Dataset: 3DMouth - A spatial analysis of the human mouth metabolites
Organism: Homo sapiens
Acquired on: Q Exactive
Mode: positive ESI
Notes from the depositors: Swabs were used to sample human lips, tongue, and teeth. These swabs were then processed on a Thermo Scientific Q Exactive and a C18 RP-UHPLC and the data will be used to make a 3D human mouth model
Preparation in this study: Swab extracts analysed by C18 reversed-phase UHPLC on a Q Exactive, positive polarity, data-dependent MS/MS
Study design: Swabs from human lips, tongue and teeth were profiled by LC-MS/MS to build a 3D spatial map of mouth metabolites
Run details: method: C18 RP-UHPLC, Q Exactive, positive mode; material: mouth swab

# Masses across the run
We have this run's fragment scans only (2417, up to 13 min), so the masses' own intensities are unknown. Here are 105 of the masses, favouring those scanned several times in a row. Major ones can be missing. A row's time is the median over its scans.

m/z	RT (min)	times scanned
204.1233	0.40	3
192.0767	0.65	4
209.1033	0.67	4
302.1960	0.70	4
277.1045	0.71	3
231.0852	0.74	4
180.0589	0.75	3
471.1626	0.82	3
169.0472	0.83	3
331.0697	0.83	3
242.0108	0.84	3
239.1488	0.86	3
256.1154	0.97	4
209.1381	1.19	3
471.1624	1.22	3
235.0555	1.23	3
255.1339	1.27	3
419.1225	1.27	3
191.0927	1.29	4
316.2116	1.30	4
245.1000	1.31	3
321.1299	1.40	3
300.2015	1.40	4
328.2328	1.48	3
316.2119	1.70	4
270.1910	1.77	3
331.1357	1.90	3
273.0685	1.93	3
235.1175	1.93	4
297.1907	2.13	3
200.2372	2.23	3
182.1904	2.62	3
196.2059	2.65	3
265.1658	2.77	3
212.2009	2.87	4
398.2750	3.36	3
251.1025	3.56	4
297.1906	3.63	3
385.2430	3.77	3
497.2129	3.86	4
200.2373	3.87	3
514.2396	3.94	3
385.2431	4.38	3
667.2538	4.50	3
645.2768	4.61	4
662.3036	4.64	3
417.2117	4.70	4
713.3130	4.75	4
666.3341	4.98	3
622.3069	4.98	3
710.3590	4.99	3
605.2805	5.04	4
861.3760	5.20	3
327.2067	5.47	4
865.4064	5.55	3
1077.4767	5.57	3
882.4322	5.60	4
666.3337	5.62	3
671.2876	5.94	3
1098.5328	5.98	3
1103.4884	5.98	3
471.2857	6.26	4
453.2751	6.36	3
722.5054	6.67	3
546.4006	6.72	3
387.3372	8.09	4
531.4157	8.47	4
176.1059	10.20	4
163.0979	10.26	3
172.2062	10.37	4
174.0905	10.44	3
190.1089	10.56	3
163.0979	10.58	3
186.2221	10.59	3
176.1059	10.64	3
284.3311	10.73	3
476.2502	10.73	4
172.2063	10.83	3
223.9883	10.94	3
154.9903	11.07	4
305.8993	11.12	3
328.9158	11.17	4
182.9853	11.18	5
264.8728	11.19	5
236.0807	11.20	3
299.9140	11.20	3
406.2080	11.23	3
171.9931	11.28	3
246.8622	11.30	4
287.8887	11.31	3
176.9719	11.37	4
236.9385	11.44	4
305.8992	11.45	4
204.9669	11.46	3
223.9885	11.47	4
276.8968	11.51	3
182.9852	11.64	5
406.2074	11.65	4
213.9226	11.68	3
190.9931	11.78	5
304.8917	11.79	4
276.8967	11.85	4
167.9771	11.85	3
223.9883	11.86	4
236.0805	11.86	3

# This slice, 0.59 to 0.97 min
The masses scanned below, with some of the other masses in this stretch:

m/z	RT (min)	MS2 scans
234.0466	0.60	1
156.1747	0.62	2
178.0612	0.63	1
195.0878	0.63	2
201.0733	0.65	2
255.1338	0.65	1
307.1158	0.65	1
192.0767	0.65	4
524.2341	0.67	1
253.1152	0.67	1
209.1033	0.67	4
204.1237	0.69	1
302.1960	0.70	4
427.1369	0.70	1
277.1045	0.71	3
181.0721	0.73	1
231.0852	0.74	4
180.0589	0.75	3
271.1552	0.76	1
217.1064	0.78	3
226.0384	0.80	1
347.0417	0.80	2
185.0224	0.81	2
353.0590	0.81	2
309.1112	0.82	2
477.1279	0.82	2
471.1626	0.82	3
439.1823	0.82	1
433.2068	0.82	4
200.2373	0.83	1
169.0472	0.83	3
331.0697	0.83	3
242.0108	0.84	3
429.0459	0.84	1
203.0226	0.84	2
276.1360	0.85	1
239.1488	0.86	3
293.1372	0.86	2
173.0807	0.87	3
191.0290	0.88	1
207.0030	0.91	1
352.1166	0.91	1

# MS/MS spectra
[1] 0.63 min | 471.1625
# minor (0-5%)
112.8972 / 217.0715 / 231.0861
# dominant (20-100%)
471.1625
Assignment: Ion formula C20H32KO10+; adduct and structure open. Another ion of the same compound would help confirm this.

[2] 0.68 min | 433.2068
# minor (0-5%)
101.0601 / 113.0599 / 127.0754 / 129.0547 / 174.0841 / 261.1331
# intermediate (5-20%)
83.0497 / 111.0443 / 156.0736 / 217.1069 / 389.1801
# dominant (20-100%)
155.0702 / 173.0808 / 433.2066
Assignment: Tentatively 1,4,7,14,17,20-hexaoxacyclohexacosane-8,13,21,26-tetrone, O=C1CCCCC(=O)OCCOCCOC(=O)CCCCC(=O)OCCOCCO1 (C20H32O10, [M+H]+). Estimated probability 0.67. Likely class: Carboxylic acids and derivatives.
Ranked candidates for C20H32O10 [M+H]+:
  0.67 1,4,7,14,17,20-hexaoxacyclohexacosane-8,13,21,26-tetrone, O=C1CCCCC(=O)OCCOCCOC(=O)CCCCC(=O)OCCOCCO1
  0.33 not listed
Fragment ions:
  83.0497 = C5H7O+
  111.0443 = C6H7O2+
  127.0754 = C7H11O2+
  129.0547 = C6H9O3+
  217.1069 = C10H17O5+
  389.1801 = C18H29O9+ (C2H4O lost)
  433.2066 = precursor

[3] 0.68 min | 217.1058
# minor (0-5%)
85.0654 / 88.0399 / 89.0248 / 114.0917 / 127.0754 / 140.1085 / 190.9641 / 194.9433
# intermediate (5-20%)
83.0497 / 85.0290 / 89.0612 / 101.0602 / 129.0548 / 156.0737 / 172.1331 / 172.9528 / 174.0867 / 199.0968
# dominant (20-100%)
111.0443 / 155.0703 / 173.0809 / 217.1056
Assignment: By mass alone: 101.0602 C5H9O2+, 85.0290 C4H5O2+, 83.0497 C5H7O+.

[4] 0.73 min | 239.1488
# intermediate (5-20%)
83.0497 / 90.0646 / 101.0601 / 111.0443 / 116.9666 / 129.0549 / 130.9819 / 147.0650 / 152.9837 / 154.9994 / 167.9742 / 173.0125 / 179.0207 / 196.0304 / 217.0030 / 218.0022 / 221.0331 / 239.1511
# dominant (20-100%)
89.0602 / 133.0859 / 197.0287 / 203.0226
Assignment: Likely formula C10H22O6 ([M+H]+, ion C10H23O6+). Estimated probability 0.94.
Ranked candidates for C10H22O6 [M+H]+:
  0.31 pentaethylene glycol, OCCOCCOCCOCCOCCO
  0.69 not listed
Fragment ions:
  83.0497 = C5H7O+
  89.0602 = C4H9O2+
  101.0601 = C5H9O2+
  111.0443 = C6H7O2+
  129.0549 = C6H9O3+
  239.1511 = precursor

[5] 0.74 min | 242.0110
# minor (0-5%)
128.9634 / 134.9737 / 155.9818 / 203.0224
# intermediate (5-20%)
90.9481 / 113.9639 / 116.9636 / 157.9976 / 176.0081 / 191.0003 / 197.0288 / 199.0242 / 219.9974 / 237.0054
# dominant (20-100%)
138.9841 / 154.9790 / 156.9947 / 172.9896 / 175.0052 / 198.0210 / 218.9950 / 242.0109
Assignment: Reads as iron adduct ion (FeC8H12NO4+). Estimated probability 0.91.

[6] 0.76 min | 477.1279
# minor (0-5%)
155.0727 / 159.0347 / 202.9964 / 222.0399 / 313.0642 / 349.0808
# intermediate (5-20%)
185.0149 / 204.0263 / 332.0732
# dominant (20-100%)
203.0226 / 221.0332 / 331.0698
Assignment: Reads as metal adduct ion. Estimated probability 0.73.

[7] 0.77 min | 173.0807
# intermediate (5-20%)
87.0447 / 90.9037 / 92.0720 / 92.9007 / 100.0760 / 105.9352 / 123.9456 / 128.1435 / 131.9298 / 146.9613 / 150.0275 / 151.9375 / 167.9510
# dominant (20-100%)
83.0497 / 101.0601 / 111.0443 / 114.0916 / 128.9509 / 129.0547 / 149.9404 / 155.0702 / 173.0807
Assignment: Ion formula probably C8H13O4+. May be an in-source fragment.

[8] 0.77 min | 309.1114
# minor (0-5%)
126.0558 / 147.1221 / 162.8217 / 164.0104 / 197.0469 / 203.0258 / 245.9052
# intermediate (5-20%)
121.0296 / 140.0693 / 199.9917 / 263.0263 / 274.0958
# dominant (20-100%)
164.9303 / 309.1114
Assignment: Ion formula probably C15H18KN4O+. Another ion of the same compound would help confirm this. Much of the strong signal is not assigned to this ion.

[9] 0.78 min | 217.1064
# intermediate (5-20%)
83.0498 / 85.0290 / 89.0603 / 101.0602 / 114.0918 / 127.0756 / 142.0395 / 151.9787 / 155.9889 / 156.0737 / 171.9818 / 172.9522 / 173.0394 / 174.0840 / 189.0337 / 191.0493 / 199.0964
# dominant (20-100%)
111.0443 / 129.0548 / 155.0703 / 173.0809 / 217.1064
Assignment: Tentatively Lactone G (AA-DEG), O=C1CCCCC(=O)OCCOCCO1 (C10H16O5, [M+H]+). Estimated probability 0.61.
Ranked candidates for C10H16O5 [M+H]+:
  0.61 Lactone G (AA-DEG), O=C1CCCCC(=O)OCCOCCO1
  0.39 not listed
Fragment ions:
  83.0498 = C5H7O+
  85.0290 = C4H5O2+
  89.0603 = C4H9O2+
  101.0602 = C5H9O2+
  111.0443 = C6H7O2+
  127.0756 = C7H11O2+ (C3H6O3 lost)
  129.0548 = C6H9O3+ (C4H8O2 lost)
  199.0964 = C10H15O4+ (H2O lost)
  217.1064 = precursor

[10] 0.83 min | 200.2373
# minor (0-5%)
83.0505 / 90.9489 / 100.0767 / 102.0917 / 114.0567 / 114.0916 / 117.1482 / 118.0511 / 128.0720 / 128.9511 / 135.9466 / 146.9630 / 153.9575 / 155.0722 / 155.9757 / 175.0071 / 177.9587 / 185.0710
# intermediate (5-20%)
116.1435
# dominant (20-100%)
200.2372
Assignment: Ion formula probably C13H30N+.

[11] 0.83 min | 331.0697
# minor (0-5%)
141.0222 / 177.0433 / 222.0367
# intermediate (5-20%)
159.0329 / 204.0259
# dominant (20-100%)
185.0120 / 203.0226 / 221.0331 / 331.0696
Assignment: Precursor loses C6H10O4 to 185.0120. Ranked ion formulas (unconfirmed): C12H16N2O7P+, score 0.49.

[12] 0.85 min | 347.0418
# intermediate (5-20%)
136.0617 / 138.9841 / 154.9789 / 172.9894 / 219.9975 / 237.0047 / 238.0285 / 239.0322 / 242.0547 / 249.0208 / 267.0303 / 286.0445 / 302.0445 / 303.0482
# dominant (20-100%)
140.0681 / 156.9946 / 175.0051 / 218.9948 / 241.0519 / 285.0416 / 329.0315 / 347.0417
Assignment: Reads as metal adduct ion. Estimated probability 0.59.

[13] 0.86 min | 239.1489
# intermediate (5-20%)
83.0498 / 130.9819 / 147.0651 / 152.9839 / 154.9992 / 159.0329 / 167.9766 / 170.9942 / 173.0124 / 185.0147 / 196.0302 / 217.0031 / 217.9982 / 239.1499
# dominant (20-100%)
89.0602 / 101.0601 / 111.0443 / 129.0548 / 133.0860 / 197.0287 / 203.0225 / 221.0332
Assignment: Likely formula C10H22O6 ([M+H]+, ion C10H23O6+). Much of the strong signal is not assigned to this ion.

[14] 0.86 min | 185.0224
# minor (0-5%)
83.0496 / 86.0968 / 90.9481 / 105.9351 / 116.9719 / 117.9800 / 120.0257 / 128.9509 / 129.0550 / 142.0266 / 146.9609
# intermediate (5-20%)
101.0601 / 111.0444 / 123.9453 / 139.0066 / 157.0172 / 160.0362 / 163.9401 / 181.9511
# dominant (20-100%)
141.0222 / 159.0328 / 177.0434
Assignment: Reads as iron adduct ion (FeC3H12N3ONa+). Estimated probability 0.94.

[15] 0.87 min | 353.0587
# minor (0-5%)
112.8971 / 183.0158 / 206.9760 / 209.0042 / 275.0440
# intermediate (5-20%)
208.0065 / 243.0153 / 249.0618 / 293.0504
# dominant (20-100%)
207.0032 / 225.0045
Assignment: Ranked ion formulas (unconfirmed): C12H14N2NaO9+, score 0.45.

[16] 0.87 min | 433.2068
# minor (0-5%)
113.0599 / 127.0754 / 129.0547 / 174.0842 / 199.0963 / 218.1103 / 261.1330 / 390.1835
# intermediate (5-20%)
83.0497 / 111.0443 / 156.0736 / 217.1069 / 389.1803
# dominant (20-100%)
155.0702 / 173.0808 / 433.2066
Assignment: Tentatively 1,4,7,14,17,20-hexaoxacyclohexacosane-8,13,21,26-tetrone, O=C1CCCCC(=O)OCCOCCOC(=O)CCCCC(=O)OCCOCCO1 (C20H32O10, [M+H]+). Estimated probability 0.67. Likely class: Carboxylic acids and derivatives.
Ranked candidates for C20H32O10 [M+H]+:
  0.67 1,4,7,14,17,20-hexaoxacyclohexacosane-8,13,21,26-tetrone, O=C1CCCCC(=O)OCCOCCOC(=O)CCCCC(=O)OCCOCCO1
  0.33 not listed
Fragment ions:
  83.0497 = C5H7O+
  111.0443 = C6H7O2+
  127.0754 = C7H11O2+
  129.0547 = C6H9O3+
  217.1069 = C10H17O5+
  389.1803 = C18H29O9+ (C2H4O lost)
  433.2066 = precursor

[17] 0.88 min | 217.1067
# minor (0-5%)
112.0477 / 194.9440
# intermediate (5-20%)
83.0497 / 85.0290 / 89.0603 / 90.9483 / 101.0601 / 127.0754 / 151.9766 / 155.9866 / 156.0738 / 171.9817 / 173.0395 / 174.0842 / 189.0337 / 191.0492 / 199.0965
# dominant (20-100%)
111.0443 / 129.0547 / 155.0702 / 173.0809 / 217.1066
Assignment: Tentatively Lactone G (AA-DEG), O=C1CCCCC(=O)OCCOCCO1 (C10H16O5, [M+H]+). Estimated probability 0.61.
Ranked candidates for C10H16O5 [M+H]+:
  0.61 Lactone G (AA-DEG), O=C1CCCCC(=O)OCCOCCO1
  0.39 not listed
Fragment ions:
  83.0497 = C5H7O+
  85.0290 = C4H5O2+
  89.0603 = C4H9O2+
  101.0601 = C5H9O2+
  111.0443 = C6H7O2+
  127.0754 = C7H11O2+ (C3H6O3 lost)
  129.0547 = C6H9O3+ (C4H8O2 lost)
  199.0965 = C10H15O4+ (H2O lost)
  217.1066 = precursor

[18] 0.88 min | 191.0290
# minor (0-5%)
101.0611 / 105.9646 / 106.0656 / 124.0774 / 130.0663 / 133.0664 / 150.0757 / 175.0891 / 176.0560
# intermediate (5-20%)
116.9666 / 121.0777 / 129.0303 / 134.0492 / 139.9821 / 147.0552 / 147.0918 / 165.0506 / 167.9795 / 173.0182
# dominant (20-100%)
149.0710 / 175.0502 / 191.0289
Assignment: Precursor loses H2O to 173.0182.

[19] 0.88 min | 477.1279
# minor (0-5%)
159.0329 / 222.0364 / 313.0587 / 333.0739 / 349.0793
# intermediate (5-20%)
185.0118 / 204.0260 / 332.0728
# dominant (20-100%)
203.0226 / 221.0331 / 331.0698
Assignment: Reads as metal adduct ion. Estimated probability 0.73.

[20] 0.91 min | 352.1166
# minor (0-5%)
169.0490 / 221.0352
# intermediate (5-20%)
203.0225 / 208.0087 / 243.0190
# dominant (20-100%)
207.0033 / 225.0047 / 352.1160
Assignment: Unknown.

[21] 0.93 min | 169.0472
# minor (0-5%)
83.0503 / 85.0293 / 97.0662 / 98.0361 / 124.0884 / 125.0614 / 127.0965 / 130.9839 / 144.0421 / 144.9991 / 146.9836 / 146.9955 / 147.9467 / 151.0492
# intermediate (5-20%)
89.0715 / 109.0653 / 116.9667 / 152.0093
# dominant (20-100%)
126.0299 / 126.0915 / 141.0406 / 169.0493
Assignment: By mass alone: 83.0503 C5H7O+.

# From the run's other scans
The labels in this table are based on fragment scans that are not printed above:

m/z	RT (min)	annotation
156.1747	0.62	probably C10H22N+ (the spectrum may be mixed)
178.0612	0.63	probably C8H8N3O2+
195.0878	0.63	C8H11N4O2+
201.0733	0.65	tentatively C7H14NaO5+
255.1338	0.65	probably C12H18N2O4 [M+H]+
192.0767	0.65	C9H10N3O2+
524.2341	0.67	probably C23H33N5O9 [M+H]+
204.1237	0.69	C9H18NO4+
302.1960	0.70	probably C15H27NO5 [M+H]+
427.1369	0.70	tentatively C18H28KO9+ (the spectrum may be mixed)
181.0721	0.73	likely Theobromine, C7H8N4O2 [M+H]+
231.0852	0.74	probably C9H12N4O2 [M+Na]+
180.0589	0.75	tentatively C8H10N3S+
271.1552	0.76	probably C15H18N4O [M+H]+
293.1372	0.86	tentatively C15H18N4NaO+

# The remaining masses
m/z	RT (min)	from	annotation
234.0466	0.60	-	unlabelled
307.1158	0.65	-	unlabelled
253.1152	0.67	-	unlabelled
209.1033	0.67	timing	probably [M+H]+ of the molecule that gives 231.0852 (C9H12N4O2)
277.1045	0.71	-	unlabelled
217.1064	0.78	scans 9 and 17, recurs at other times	tentatively Lactone G (AA-DEG), C10H16O5 [M+H]+, usually a lab contaminant (perhaps background, or a peak's tail)
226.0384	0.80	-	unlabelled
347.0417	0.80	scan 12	probably a metal adduct ion
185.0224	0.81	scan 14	probably an iron adduct ion
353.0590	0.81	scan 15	unlabelled
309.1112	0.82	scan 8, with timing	probably [M+K]+ of the molecule that gives 271.1552 (C15H18N4O)
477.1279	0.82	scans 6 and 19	probably a metal adduct ion
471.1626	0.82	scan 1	probably C20H32KO10+
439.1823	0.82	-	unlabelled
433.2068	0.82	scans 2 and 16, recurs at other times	tentatively 1,4,7,14,17,20-hexaoxacyclohexacosane-8,13,21,26-tetrone, C20H32O10 [M+H]+, usually a lab contaminant (perhaps background, or a peak's tail)
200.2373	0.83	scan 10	tentatively C13H30N+
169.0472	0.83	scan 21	unlabelled
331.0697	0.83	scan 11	unlabelled
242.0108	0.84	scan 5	probably an iron adduct ion
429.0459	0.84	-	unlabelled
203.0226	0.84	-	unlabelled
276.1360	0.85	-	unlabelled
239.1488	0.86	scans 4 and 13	probably C10H22O6 [M+H]+
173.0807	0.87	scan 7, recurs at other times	tentatively C8H13O4+ (perhaps background, or a peak's tail)
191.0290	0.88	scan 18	unlabelled
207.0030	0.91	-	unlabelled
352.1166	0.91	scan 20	unlabelled

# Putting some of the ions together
- At 0.74 min, 2 masses probably come from one molecule, C9H12N4O2: 231.0852 [M+Na]+ and 209.1033 [M+H]+.
- At 0.76 min, 2 masses probably come from one molecule, C15H18N4O: 271.1552 [M+H]+ and 309.1112 [M+K]+.